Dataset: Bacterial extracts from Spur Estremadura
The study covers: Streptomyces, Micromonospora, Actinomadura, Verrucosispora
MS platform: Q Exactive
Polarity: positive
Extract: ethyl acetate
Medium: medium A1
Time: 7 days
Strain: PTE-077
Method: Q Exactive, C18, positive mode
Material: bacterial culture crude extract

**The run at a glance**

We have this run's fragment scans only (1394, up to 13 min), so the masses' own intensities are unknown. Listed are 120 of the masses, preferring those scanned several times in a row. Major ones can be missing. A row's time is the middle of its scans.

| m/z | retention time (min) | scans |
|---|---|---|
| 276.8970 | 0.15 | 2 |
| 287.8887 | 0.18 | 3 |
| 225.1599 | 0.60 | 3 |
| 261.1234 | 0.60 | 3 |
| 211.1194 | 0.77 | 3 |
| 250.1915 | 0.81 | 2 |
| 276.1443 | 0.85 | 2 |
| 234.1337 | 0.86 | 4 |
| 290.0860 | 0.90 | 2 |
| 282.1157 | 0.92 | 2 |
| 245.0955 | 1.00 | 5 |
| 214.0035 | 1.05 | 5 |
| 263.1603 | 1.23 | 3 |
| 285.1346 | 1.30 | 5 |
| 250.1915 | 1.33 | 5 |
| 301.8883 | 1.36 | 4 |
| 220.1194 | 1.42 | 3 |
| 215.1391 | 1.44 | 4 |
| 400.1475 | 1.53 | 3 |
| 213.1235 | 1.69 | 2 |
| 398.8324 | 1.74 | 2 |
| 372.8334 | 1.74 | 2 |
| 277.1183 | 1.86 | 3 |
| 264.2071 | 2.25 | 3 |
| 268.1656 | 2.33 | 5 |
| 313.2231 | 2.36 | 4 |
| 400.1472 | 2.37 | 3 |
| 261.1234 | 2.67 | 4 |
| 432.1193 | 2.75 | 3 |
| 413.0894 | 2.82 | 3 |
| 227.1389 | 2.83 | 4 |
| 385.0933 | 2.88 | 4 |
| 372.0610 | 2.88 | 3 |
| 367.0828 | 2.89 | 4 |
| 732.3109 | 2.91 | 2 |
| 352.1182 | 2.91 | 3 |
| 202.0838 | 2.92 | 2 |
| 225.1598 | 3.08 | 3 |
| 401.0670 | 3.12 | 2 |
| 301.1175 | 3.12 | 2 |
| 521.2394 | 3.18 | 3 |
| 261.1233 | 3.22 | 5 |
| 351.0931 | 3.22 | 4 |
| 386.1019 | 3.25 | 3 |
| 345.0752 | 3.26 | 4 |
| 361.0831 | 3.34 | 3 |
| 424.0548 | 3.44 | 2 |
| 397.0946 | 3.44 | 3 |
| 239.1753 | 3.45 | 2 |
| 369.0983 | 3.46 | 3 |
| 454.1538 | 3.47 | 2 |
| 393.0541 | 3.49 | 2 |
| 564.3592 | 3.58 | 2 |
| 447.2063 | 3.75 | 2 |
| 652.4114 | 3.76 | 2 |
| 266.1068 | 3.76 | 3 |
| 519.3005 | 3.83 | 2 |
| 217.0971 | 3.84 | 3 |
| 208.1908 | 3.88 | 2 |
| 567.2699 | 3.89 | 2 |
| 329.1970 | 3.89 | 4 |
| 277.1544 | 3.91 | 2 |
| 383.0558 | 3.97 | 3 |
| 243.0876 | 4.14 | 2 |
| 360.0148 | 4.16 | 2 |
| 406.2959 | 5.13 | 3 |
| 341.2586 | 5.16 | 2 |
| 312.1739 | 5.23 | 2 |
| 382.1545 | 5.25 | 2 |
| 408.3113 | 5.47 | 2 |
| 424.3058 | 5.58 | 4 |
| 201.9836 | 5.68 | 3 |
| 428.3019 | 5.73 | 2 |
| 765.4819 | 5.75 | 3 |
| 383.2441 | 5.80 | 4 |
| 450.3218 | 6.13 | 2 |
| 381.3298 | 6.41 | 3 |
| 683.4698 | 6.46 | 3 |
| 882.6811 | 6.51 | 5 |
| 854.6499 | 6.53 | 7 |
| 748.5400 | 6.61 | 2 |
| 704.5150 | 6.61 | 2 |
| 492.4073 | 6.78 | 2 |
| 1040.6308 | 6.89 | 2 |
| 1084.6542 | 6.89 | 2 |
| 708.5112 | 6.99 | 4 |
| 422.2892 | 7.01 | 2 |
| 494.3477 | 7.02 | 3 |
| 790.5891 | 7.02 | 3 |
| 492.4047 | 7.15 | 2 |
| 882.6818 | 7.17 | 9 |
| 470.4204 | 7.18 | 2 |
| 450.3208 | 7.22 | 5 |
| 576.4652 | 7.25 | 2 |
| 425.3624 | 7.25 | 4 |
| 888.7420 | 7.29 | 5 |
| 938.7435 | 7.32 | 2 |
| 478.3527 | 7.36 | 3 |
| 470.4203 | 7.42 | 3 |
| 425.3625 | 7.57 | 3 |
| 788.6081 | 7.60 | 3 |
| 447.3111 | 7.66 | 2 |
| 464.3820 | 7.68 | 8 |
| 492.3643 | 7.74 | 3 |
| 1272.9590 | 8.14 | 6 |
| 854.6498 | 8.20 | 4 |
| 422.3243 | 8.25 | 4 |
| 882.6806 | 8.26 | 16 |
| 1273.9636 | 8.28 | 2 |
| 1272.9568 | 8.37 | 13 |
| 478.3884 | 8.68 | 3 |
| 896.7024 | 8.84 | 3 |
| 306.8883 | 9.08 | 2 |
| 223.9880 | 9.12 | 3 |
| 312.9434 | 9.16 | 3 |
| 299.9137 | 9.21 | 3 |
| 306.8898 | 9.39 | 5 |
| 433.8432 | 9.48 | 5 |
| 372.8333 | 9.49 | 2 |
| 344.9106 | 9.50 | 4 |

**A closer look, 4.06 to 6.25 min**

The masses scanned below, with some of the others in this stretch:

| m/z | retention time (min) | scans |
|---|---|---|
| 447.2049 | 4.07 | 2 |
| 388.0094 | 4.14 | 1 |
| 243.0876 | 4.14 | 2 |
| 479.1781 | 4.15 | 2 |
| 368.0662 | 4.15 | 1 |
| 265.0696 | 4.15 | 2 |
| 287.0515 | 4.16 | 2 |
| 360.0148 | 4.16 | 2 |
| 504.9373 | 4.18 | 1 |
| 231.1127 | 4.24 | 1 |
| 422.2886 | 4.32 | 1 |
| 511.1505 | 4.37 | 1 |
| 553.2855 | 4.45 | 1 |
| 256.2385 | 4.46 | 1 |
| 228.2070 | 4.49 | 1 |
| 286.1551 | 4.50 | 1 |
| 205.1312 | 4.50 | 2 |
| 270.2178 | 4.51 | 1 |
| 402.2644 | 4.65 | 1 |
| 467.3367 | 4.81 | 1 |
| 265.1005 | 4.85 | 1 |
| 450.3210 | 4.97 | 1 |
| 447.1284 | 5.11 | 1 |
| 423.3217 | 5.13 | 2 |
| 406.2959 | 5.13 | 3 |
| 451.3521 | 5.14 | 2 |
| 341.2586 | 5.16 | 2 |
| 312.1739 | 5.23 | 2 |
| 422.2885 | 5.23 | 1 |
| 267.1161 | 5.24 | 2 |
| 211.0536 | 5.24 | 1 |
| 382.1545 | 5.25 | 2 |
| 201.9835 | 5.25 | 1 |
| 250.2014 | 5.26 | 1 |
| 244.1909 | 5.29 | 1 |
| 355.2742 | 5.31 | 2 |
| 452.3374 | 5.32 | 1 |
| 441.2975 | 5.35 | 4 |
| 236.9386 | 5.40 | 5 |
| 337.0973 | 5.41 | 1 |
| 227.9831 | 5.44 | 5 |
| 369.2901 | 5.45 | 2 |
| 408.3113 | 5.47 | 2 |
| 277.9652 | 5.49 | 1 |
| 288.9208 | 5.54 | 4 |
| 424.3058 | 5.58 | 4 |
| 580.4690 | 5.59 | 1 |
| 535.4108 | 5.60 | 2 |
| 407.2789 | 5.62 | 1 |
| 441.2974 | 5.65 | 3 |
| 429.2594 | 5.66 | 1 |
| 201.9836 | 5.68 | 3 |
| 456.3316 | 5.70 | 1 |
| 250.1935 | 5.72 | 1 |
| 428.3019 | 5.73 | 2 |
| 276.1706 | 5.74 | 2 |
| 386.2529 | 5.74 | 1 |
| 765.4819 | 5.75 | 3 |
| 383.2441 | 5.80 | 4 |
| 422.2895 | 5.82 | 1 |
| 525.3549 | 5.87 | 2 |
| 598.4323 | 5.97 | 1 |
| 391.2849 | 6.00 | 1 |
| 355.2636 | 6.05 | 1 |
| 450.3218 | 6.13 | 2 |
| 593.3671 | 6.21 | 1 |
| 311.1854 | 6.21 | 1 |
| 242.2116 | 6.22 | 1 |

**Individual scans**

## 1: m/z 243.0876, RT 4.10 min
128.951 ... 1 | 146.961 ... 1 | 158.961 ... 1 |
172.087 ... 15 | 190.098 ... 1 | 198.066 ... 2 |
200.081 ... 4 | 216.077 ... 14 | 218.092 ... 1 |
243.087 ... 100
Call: C12H10N4O2, seen as [M+H]+. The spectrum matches lumichrome, c1(O)nc(O)nc2nc3cc(C)c(C)cc3nc12 (MSI level 2). Isomers are not excluded.
Assigned peaks: m/z 172.087 C10H10N3+; m/z 198.066 C11H8N3O+; m/z 200.081 C11H10N3O+; m/z 216.077 C11H10N3O2+; m/z 243.087 C12H11N4O2+ (precursor)

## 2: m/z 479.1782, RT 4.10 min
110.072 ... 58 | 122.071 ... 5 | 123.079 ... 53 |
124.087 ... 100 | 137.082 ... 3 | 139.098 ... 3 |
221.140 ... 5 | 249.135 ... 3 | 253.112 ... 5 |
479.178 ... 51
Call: Small ions: 124.087 C6H10N3+, 110.072 C5H8N3+. Possible markers: 110.072 (histidine immonium). Candidate ion formulas, none certain: C22H31N4O4S2+ 0.16. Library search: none.

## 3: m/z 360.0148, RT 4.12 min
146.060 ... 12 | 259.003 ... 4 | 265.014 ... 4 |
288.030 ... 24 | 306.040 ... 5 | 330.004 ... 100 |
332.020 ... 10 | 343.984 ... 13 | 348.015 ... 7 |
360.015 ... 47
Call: Precursor loses CO to 332.020, CH2O to 330.004. Candidate ion formulas, none certain: C11H15KNO8S+ 0.10. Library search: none.

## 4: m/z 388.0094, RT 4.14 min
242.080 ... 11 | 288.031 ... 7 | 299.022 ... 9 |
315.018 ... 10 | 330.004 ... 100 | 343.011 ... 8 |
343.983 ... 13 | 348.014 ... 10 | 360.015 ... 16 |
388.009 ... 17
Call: Precursor loses CO to 360.015. Candidate ion formulas, none certain: C12H15KNO9S+ 0.26. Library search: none.

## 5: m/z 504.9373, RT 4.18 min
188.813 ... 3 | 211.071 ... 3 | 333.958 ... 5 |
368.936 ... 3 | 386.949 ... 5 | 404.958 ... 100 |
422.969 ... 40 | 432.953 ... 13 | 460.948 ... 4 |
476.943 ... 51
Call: Likely inorganic or metal-containing ion.

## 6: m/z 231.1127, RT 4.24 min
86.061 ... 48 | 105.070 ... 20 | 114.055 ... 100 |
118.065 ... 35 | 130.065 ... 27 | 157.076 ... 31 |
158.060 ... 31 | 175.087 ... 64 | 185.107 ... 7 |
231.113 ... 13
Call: Likely N-[2-(1H-indol-3-yl)-2-oxoethyl]propanamide, CCC(=O)NCC(=O)c1c[nH]c2ccccc12 (C13H14N2O2, [M+H]+).
Chance of each structure for C13H14N2O2 [M+H]+: N-[2-(1H-indol-3-yl)-2-oxoethyl]propanamide, CCC(=O)NCC(=O)c1c[nH]c2ccccc12: 0.76; something else: 0.24
Assigned peaks: m/z 86.061 C4H8NO+ from *CNC(=O)CC; m/z 105.070 C8H9+; m/z 114.055 C5H8NO2+ from *C(=O)CNC(=O)CC; m/z 118.065 C8H8N+ from *c1c[nH]c2ccccc12; m/z 130.065 C9H8N+ indolylmethyl (quinolinium); m/z 157.076 C10H9N2+; m/z 158.060 C10H8NO+ from *CC(=O)c1c[nH]c2ccccc12; m/z 175.087 C10H11N2O+ from *NCC(=O)c1c[nH]c2ccccc12; m/z 185.107 C12H13N2+; m/z 231.113 C13H15N2O2+ (precursor)

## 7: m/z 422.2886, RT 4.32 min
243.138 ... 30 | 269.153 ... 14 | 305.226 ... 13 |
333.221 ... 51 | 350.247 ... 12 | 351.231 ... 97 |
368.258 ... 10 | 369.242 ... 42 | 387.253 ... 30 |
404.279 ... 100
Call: C24H40NO5+; most likely C24H39NO5 as [M+H]+. No structure assigned. This scan alone may not settle the call.
Assigned peaks: m/z 305.226 C23H29+; m/z 333.221 C24H29O+; m/z 351.231 C24H31O2+; m/z 368.258 C24H34NO2+; m/z 369.242 C24H33O3+; m/z 387.253 C24H35O4+; m/z 404.279 C24H38NO4+

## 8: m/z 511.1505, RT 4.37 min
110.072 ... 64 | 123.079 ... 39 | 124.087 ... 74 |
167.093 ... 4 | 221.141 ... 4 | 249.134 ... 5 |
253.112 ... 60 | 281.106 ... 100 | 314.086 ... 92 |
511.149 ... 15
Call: Small ions: 124.087 C6H10N3+, 110.072 C5H8N3+. Possible markers: 110.072 (histidine immonium). No formula scored well. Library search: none.

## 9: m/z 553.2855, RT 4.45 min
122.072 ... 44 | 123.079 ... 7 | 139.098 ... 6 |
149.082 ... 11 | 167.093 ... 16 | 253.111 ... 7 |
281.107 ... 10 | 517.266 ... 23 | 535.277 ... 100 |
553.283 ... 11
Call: Small ions: 167.093 C7H11N4O+, 149.082 C7H9N4+, 139.098 C6H11N4+, 122.072 C6H8N3+. Candidate ion formulas, none certain: C26H41N4O9+ 0.10. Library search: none.

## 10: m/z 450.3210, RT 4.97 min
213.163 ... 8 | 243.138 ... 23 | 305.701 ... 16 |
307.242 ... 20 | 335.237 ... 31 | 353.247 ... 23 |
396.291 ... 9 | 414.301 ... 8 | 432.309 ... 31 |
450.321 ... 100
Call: The ion is C26H44NO5+.
Assigned peaks: m/z 213.163 C16H21+; m/z 243.138 C16H19O2+; m/z 307.242 C23H31+; m/z 335.237 C24H31O+; m/z 353.247 C24H33O2+; m/z 396.291 C26H38NO2+; m/z 414.301 C26H40NO3+; m/z 432.309 C26H42NO4+; m/z 450.321 C26H44NO5+ (precursor)

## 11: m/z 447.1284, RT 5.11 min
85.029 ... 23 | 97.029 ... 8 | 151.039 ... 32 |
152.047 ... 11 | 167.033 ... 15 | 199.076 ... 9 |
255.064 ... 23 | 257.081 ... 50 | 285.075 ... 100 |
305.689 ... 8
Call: [M+H]+ of C22H22O10; probably trifolirhizin, OCC1OC(Oc2ccc3c(c2)OCC2c4cc5c(cc4OC32)OCO5)C(O)C(O)C1O or a near isomer.
Assigned peaks: m/z 85.029 C4H5O2+; m/z 97.029 C5H5O2+; m/z 151.039 C8H7O3+; m/z 152.047 C8H8O3+•; m/z 167.033 C8H7O4+; m/z 199.076 C13H11O2+; m/z 255.064 C15H11O4+; m/z 257.081 C15H13O4+; m/z 285.075 C16H13O5+

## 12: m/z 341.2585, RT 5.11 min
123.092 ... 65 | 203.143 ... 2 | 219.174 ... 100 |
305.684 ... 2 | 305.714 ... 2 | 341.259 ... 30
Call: C22H33N2O+; most likely C22H32N2O as [M+H]+. No structure assigned.
Assigned peaks: m/z 123.092 C7H11N2+; m/z 219.174 C15H23O+; m/z 341.259 C22H33N2O+ (precursor)

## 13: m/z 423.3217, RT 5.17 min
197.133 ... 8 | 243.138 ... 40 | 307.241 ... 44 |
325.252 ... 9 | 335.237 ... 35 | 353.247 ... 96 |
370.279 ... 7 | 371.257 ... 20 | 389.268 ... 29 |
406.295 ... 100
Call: [M+NH4]+ of C24H39NO4; best candidate, uncertain: CC(CCC(N)=O)C1CCC2C3C(O)CC4CC(O)CCC4(C)C3CC(=O)C12C. Some main peaks are unassigned, so the spectrum may be mixed.

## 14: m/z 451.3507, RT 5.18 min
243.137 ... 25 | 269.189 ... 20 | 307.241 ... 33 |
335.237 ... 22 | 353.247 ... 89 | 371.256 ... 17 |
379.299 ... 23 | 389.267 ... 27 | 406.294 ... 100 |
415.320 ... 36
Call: C26H47N2O4+; most likely C26H43NO4 as [M+NH4]+. No structure assigned.

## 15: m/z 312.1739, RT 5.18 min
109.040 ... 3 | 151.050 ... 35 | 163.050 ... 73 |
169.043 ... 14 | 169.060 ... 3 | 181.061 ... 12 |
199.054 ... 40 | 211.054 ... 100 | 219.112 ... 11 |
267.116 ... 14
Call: Precursor loses C2H7N to 267.116. Candidate ion formulas, none certain: C15H26N3O2S+ 0.55. Top candidate: [M+H]+ of C15H25N3O2S. If C15H26N3O2S+: peaks explained: 267.116 C13H19N2O2S+, 219.112 C12H15N2O2+, 211.054 C9H11N2O2S+, 199.054 C8H11N2O2S+, 169.043 C7H9N2OS+, 163.050 C8H7N2O2+, 151.050 C7H7N2O2+. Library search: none.

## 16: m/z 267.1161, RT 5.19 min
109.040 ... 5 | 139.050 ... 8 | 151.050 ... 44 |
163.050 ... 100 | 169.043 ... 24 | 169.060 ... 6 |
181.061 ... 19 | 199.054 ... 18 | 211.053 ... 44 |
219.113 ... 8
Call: Precursor loses C4H8 to 211.053, C5H8 to 199.054. Candidate ion formulas, none certain: C13H19N2O2S+ 0.88. Top candidate: [M+H]+ of C13H18N2O2S. If C13H19N2O2S+: assigned product ions: 219.113 C12H15N2O2+, 211.053 C9H11N2O2S+, 199.054 C8H11N2O2S+, 169.043 C7H9N2OS+, 163.050 C8H7N2O2+, 151.050 C7H7N2O2+, 139.050 C6H7N2O2+, 109.040 C5H5N2O+. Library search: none.

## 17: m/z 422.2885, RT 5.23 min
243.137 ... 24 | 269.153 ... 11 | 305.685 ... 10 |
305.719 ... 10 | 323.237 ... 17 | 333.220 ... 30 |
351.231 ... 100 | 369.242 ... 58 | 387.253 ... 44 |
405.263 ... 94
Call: Tentatively 3a-7,12-diketo-cholanic-acid, CC(CCC(=O)O)C1CCC2C3C(=O)CC4CC(O)CCC4(C)C3CC(=O)C12C or a related isomer (C24H36O5, [M+NH4]+). Likely class: Steroids and steroid derivatives.
Chance of each structure for C24H36O5 [M+NH4]+: 3a-7,12-diketo-cholanic-acid, CC(CCC(=O)O)C1CCC2C3C(=O)CC4CC(O)CCC4(C)C3CC(=O)C12C: 0.44; something else: 0.56
Assigned peaks: m/z 323.237 C23H31O+; m/z 333.220 C24H29O+; m/z 351.231 C24H31O2+; m/z 369.242 C24H33O3+; m/z 387.253 C24H35O4+; m/z 405.263 C24H37O5+

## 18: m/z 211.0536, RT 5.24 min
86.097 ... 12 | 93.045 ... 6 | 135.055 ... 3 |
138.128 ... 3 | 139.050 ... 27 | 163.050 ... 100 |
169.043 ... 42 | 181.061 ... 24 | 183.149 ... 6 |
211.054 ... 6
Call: Best ion formula, uncertain: C9H11N2O2S+.
Assigned peaks: m/z 93.045 C5H5N2+; m/z 139.050 C6H7N2O2+; m/z 163.050 C8H7N2O2+; m/z 169.043 C7H9N2OS+; m/z 211.054 C9H11N2O2S+ (precursor)

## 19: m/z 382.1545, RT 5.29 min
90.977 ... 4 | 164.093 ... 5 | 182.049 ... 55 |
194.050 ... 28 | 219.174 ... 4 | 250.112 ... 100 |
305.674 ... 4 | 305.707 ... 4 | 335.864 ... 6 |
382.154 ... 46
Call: Likely CSc1nc(NCC=C(C)C)c2ncn(C3OC(CO)C(O)C3O)c2n1 (C16H23N5O4S, [M+H]+).
Chance of each structure for C16H23N5O4S [M+H]+: CSc1nc(NCC=C(C)C)c2ncn(C3OC(CO)C(O)C3O)c2n1: 0.76; something else: 0.24
Assigned peaks: m/z 164.093 C7H10N5+; m/z 182.049 C6H8N5S+; m/z 194.050 C7H8N5S+; m/z 250.112 C11H16N5S+ from *n1cnc2c(NCC=C(C)C)nc(SC)nc21; m/z 382.154 C16H24N5O4S+ (precursor)

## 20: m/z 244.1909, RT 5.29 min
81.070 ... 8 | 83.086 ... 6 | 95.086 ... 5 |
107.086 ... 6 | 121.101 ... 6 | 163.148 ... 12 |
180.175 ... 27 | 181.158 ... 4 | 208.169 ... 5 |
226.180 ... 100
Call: C13H26NO3+; most likely C13H25NO3 as [M+H]+. No structure assigned.
Chance of each structure for C13H25NO3 [M+H]+: 13-amino-13-oxotridecanoic acid, NC(=O)CCCCCCCCCCCC(=O)O (in silico): 0.21; something else: 0.79
Assigned peaks: m/z 81.070 C6H9+; m/z 83.086 C6H11+; m/z 95.086 C7H11+; m/z 107.086 C8H11+; m/z 121.101 C9H13+; m/z 163.148 C12H19+; m/z 180.175 C12H22N+; m/z 181.158 C12H21O+; m/z 208.169 C13H22NO+; m/z 226.180 C13H24NO2+

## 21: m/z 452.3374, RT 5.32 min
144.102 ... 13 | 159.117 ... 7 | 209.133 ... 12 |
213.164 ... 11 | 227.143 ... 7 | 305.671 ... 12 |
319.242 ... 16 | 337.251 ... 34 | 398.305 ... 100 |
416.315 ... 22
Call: C26H46NO5+; most likely C26H45NO5 as [M+H]+. No structure assigned. Likely class: Steroids and steroid derivatives.
Assigned peaks: m/z 144.102 C7H14NO2+; m/z 159.117 C12H15+; m/z 209.133 C16H17+; m/z 213.164 C16H21+; m/z 227.143 C16H19O+; m/z 319.242 C24H31+; m/z 398.305 C26H40NO2+; m/z 416.315 C26H42NO3+

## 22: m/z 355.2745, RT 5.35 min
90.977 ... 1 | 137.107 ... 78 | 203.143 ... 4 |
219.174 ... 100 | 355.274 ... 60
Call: The ion is C23H35N2O+.
Chance of each structure for C23H34N2O [M+H]+: CN(CCc1ccccn1)Cc1cc(C(C)(C)C)c(O)c(C(C)(C)C)c1: 0.12; something else: 0.88
Assigned peaks: m/z 137.107 C8H13N2+; m/z 219.174 C15H23O+; m/z 355.274 C23H35N2O+ (precursor)

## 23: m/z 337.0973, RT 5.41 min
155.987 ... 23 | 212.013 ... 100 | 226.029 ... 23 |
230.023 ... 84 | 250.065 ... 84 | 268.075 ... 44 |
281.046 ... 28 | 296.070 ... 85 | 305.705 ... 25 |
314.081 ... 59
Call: Likely iron adduct ion: FeC15H23NO4+.

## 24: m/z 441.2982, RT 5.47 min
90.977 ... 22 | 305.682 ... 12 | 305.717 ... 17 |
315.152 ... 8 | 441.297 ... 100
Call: Best ion formula, uncertain: C26H42NaO4+. This scan alone may not settle the call.

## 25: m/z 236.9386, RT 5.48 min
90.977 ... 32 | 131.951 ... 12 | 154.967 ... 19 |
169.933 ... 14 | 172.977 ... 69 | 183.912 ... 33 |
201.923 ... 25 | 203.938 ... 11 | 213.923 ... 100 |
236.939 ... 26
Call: Likely inorganic or metal-containing ion.

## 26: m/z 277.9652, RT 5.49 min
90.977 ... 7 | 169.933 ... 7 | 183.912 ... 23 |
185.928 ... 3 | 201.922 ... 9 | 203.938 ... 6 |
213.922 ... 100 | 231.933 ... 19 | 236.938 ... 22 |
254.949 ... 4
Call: Likely inorganic or metal-containing ion.

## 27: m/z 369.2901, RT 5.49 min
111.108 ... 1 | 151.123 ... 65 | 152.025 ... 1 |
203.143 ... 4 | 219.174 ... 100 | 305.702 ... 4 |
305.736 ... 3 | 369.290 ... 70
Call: The ion is C24H37N2O+.
Assigned peaks: m/z 151.123 C9H15N2+; m/z 203.143 C14H19O+; m/z 219.174 C15H23O+; m/z 369.290 C24H37N2O+ (precursor)

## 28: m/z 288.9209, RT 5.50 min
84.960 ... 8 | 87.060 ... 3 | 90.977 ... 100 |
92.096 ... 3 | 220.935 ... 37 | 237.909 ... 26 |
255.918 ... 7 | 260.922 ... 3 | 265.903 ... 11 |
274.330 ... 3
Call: Likely inorganic or metal-containing ion.

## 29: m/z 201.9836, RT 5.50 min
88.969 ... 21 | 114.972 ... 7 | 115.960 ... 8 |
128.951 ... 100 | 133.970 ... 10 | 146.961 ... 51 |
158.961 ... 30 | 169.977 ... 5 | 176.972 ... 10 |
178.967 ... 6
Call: Likely inorganic or metal-containing ion.

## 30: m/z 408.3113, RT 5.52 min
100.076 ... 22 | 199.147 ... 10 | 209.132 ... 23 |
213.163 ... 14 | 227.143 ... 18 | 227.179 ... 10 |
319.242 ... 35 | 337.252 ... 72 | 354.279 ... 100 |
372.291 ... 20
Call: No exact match. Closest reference: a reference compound, CC(CCC(=O)OCCN)C1CCC2C3C(O)CC4CC(O)CCC4(C)C3CC(O)C12C ([M+H]+ 452.3370), shifted by -44.0262 (-C2H4O). So [M+H]+ of C24H41NO4. The scaffold is a hypothesis.
Assigned peaks: m/z 100.076 C5H10NO+; m/z 199.147 C15H19+; m/z 209.132 C16H17+; m/z 213.163 C16H21+; m/z 319.242 C24H31+; m/z 337.252 C24H33O+; m/z 354.279 C24H36NO+; m/z 372.291 C24H38NO2+

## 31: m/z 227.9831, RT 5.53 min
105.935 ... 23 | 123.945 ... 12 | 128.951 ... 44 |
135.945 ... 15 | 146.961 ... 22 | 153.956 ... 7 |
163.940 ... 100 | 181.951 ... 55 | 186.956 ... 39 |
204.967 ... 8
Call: Likely inorganic or metal-containing ion.

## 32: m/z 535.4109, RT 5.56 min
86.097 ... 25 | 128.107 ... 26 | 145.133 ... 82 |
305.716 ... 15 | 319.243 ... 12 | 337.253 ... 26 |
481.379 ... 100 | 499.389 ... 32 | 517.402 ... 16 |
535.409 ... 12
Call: C31H55N2O5+; most likely C31H54N2O5 as [M+H]+. No structure assigned.
Chance of each structure for C31H54N2O5 [M+H]+: N-acetyl-cadaverine-CA, CC(=O)NCCCCCNC(=O)CCC(C)C1CCC2C3C(O)CC4CC(O)CCC4(C)C3CC(O)C12C (in silico): 0.10; something else: 0.90
Assigned peaks: m/z 86.097 C5H12N+; m/z 128.107 C7H14NO+; m/z 145.133 C7H17N2O+; m/z 481.379 C31H49N2O2+; m/z 499.389 C31H51N2O3+; m/z 535.409 C31H55N2O5+ (precursor)

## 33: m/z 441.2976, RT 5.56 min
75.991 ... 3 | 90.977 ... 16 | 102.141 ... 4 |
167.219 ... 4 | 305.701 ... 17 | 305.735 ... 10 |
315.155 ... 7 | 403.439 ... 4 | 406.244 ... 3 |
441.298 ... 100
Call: Best ion formula, uncertain: C26H42NaO4+. This scan alone may not settle the call.

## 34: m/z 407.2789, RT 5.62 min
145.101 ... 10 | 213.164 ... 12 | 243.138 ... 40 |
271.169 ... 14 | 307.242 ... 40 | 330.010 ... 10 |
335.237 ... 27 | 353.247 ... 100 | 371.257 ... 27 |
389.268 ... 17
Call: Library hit: 3-alpha-7-beta-12-keto; C24H38O5; [M+H]+; CC(CCC(=O)O)C1CCC2C3C(O)CC4CC(O)CCC4(C)C3CC(=O)C12C.
Assigned peaks: m/z 145.101 C11H13+; m/z 213.164 C16H21+; m/z 307.242 C23H31+; m/z 335.237 C24H31O+; m/z 353.247 C24H33O2+; m/z 389.268 C24H37O4+

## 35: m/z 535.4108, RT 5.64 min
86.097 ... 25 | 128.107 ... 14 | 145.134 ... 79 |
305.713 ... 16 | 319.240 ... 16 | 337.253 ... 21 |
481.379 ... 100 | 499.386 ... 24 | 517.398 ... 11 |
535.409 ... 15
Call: C31H55N2O5+; most likely C31H54N2O5 as [M+H]+. No structure assigned. Likely class: Steroids and steroid derivatives.
Chance of each structure for C31H54N2O5 [M+H]+: N-acetyl-cadaverine-CA, CC(=O)NCCCCCNC(=O)CCC(C)C1CCC2C3C(O)CC4CC(O)CCC4(C)C3CC(O)C12C (in silico): 0.10; something else: 0.90
Assigned peaks: m/z 86.097 C5H12N+; m/z 128.107 C7H14NO+; m/z 145.134 C7H17N2O+; m/z 481.379 C31H49N2O2+; m/z 535.409 C31H55N2O5+ (precursor)

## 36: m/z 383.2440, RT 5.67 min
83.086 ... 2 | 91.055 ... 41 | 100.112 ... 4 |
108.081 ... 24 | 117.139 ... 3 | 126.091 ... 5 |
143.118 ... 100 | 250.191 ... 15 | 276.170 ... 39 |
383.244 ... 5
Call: The ion is C22H31N4O2+. Likely class: Benzene and substituted derivatives.
Assigned peaks: m/z 91.055 C7H7+; m/z 108.081 C7H10N+; m/z 126.091 C7H12NO+; m/z 143.118 C7H15N2O+; m/z 250.191 C14H24N3O+; m/z 276.170 C15H22N3O2+; m/z 383.244 C22H31N4O2+ (precursor)

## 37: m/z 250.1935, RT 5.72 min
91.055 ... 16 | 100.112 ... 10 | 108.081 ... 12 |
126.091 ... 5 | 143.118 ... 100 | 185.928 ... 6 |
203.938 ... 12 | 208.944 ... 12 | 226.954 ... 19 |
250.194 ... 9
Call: Small ions: 108.081 C7H10N+, 100.112 C6H14N+, 91.055 C7H7+. Possible markers: 91.055 (benzyl or tropylium). No formula scored well. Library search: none.

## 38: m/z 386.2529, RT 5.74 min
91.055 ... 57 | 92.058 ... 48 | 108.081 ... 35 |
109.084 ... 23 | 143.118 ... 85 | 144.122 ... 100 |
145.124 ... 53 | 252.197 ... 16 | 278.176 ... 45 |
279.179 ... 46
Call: Small ions: 143.118 C7H15N2O+, 108.081 C7H10N+, 91.055 C7H7+. Possible markers: 91.055 (benzyl or tropylium). No formula scored well. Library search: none.

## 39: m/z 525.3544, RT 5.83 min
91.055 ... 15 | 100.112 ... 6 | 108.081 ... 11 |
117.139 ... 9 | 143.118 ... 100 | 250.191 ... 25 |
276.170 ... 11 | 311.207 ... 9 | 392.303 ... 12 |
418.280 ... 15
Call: C29H45N6O3+; most likely C29H44N6O3 as [M+H]+. No structure assigned.
Chance of each structure for C29H44N6O3 [M+H]+: O=C(NCCCCCCNC(=O)NCc1ccccc1)NCCCCCCNC(=O)NCc1ccccc1 (in silico): 0.19; something else: 0.81
Assigned peaks: m/z 91.055 C7H7+; m/z 100.112 C6H14N+; m/z 108.081 C7H10N+; m/z 117.139 C6H17N2+; m/z 143.118 C7H15N2O+; m/z 250.191 C14H24N3O+; m/z 276.170 C15H22N3O2+; m/z 311.207 C15H27N4O3+; m/z 392.303 C21H38N5O2+; m/z 418.280 C22H36N5O3+

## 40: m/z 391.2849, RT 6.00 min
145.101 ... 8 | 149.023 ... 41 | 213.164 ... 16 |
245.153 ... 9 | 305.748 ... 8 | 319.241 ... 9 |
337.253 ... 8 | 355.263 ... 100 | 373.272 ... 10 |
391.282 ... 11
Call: The ion is C24H39O4+. Likely class: Steroids and steroid derivatives.
Assigned peaks: m/z 145.101 C11H13+; m/z 149.023 C8H5O3+; m/z 213.164 C16H21+; m/z 245.153 C16H21O2+; m/z 319.241 C24H31+; m/z 337.253 C24H33O+; m/z 355.263 C24H35O2+; m/z 373.272 C24H37O3+; m/z 391.282 C24H39O4+ (precursor)

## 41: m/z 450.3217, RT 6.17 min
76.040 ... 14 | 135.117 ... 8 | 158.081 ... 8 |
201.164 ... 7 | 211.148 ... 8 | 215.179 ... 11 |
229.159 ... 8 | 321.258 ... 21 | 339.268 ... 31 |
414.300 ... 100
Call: Glycoursodeoxycholic acid, CC(CCC(=O)NCC(=O)O)C1CCC2C3C(O)CC4CC(O)CCC4(C)C3CCC12C or a close isomer (C26H43NO5, [M+H]+).
Assigned peaks: m/z 76.040 C2H6NO2+; m/z 135.117 C10H15+; m/z 158.081 C7H12NO3+; m/z 201.164 C15H21+; m/z 211.148 C16H19+; m/z 215.179 C16H23+; m/z 229.159 C16H21O+; m/z 321.258 C24H33+; m/z 339.268 C24H35O+; m/z 414.300 C26H40NO3+

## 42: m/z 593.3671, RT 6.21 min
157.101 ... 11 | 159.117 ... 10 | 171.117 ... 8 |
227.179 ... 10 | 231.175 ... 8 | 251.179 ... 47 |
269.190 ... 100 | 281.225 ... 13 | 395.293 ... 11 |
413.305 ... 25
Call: Best ion formula, uncertain: C33H53O9+. Likely class: Steroids and steroid derivatives.
Assigned peaks: m/z 157.101 C12H13+; m/z 159.117 C12H15+; m/z 171.117 C13H15+; m/z 227.179 C17H23+; m/z 231.175 C16H23O+; m/z 251.179 C19H23+; m/z 269.190 C19H25O+; m/z 281.225 C21H29+; m/z 413.305 C27H41O3+

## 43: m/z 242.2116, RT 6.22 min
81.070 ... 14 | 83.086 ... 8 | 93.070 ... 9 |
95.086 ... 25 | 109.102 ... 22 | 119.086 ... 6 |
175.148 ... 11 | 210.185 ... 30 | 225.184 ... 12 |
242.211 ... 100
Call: Tentatively methyl (Z)-13-aminotridec-8-enoate, COC(=O)CCCCCCC=CCCCCN or a related isomer (C14H27NO2, [M+H]+).
Assigned peaks: m/z 81.070 C6H9+; m/z 83.086 C6H11+; m/z 93.070 C7H9+; m/z 95.086 C7H11+; m/z 109.102 C8H13+; m/z 119.086 C9H11+; m/z 175.148 C13H19+; m/z 210.185 C13H24NO+; m/z 225.184 C14H25O2+; m/z 242.211 C14H28NO2+ (precursor)

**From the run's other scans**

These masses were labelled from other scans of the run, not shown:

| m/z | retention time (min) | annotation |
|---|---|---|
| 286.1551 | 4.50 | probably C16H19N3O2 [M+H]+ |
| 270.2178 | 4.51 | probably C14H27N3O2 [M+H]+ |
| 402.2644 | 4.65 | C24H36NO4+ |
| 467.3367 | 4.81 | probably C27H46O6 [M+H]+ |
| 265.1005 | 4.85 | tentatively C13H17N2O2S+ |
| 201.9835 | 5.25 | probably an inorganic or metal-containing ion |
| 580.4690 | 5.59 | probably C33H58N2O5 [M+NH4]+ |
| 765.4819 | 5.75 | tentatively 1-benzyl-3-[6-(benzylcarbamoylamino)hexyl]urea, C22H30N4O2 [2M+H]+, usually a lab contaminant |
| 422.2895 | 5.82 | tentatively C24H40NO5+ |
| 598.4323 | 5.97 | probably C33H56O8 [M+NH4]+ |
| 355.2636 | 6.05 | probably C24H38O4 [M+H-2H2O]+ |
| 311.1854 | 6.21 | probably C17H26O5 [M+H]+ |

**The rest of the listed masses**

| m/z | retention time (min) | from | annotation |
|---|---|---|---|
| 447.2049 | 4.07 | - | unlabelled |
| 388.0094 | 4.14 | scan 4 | unlabelled |
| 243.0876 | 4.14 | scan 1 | putatively lumichrome, C12H10N4O2 [M+H]+ |
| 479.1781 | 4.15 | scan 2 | unlabelled |
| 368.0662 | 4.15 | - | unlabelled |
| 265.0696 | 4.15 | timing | probably [M+Na]+ of the molecule that gives 243.0876 (putatively lumichrome) |
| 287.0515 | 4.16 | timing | probably [M+2Na-H]+ of the molecule that gives 243.0876 (putatively lumichrome) |
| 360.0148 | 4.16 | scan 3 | unlabelled |
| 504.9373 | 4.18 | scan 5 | probably an inorganic or metal-containing ion |
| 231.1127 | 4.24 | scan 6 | likely N-[2-(1H-indol-3-yl)-2-oxoethyl]propanamide, C13H14N2O2 [M+H]+ |
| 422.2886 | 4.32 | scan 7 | probably C24H39NO5 [M+H]+ |
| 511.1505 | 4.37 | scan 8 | unlabelled |
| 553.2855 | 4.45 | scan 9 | unlabelled |
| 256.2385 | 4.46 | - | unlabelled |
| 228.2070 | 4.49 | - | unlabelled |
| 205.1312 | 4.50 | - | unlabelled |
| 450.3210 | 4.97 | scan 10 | C26H44NO5+ |
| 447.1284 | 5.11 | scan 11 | likely trifolirhizin or an isomer, C22H22O10 [M+H]+ |
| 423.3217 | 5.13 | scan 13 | tentatively CC(CCC(N)=O)C1CCC2C3C(O)CC4CC(O)CCC4(C)C3CC(=O)C12C, C24H39NO4 [M+NH4]+ (the spectrum may be mixed) |
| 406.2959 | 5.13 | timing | probably [M+H]+ of the molecule that gives 423.3217 (C24H39NO4) |
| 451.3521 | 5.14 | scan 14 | probably C26H43NO4 [M+NH4]+ |
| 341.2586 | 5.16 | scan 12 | probably C22H32N2O [M+H]+ |
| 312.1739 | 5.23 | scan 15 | unlabelled |
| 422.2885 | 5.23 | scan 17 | tentatively 3a-7,12-diketo-cholanic-acid or an isomer, C24H36O5 [M+NH4]+ |
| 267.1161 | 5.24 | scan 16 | unlabelled |
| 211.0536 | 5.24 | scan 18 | tentatively C9H11N2O2S+ |
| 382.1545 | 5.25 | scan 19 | likely CSc1nc(NCC=C(C)C)c2ncn(C3OC(CO)C(O)C3O)c2n1, C16H23N5O4S [M+H]+ |
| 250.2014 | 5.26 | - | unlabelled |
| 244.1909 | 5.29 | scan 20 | probably C13H25NO3 [M+H]+ |
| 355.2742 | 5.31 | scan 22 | C23H35N2O+ |
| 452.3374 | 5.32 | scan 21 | probably C26H45NO5 [M+H]+ |
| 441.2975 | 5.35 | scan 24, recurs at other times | tentatively C26H42NaO4+ (perhaps background, or a peak's tail) |
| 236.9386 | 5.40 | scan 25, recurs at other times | probably an inorganic or metal-containing ion (perhaps background, or a peak's tail) |
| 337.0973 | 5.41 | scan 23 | probably an iron adduct ion |
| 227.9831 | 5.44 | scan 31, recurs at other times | probably an inorganic or metal-containing ion (perhaps background, or a peak's tail) |
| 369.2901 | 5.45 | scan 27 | C24H37N2O+ |
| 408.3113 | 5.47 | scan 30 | probably C24H41NO4 [M+H]+ |
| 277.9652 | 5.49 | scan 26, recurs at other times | probably an inorganic or metal-containing ion (perhaps background, or a peak's tail) |
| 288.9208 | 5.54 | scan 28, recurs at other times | probably an inorganic or metal-containing ion (perhaps background, or a peak's tail) |
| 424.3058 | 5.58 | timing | probably [M+NH4]+ of the molecule that gives 407.2789 (putatively 3-alpha-7-beta-12-keto) |
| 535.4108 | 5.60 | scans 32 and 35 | probably C31H54N2O5 [M+H]+ |
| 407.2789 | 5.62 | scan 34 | putatively 3-alpha-7-beta-12-keto, C24H38O5 [M+H]+ |
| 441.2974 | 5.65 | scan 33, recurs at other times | tentatively C26H42NaO4+ (perhaps background, or a peak's tail) |
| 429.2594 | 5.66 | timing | probably [M+Na]+ of the molecule that gives 407.2789 (putatively 3-alpha-7-beta-12-keto) |
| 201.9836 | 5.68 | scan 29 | probably an inorganic or metal-containing ion |
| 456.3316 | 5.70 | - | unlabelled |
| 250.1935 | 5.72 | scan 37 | unlabelled |
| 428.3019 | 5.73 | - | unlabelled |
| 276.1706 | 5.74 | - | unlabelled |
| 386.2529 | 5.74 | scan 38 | unlabelled |
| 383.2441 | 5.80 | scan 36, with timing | probably [M+H]+ of the molecule that gives 765.4819 (C22H30N4O2), usually a lab contaminant |
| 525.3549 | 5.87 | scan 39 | probably C29H44N6O3 [M+H]+ |
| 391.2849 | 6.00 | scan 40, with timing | probably [M+H]+ of the molecule that gives 355.2636 (C24H38O4) |
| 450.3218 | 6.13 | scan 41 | Glycoursodeoxycholic acid or an isomer, C26H43NO5 [M+H]+ |
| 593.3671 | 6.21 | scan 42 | tentatively C33H53O9+ |
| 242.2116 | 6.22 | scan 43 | tentatively methyl (Z)-13-aminotridec-8-enoate or an isomer, C14H27NO2 [M+H]+ |

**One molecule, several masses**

- At 4.14 min, 3 masses probably come from one molecule, putatively lumichrome (C12H10N4O2): 243.0876 [M+H]+, 265.0696 [M+Na]+ and 287.0515 [M+2Na-H]+.
- At 5.13 min, 2 masses probably come from one molecule, tentatively CC(CCC(N)=O)C1CCC2C3C(O)CC4CC(O)CCC4(C)C3CC(=O)C12C (C24H39NO4): 423.3217 [M+NH4]+ and 406.2959 [M+H]+.
- At 5.62 min, 3 masses probably come from one molecule, putatively 3-alpha-7-beta-12-keto (C24H38O5): 407.2789 [M+H]+, 429.2594 [M+Na]+ and 424.3058 [M+NH4]+.
- At 5.75 min, 2 masses probably come from one molecule, tentatively 1-benzyl-3-[6-(benzylcarbamoylamino)hexyl]urea (C22H30N4O2), usually a lab contaminant: 765.4819 [2M+H]+ and 383.2441 [M+H]+.
- At 6.05 min, 2 masses probably come from one molecule, C24H38O4: 355.2636 [M+H-2H2O]+ and 391.2849 [M+H]+.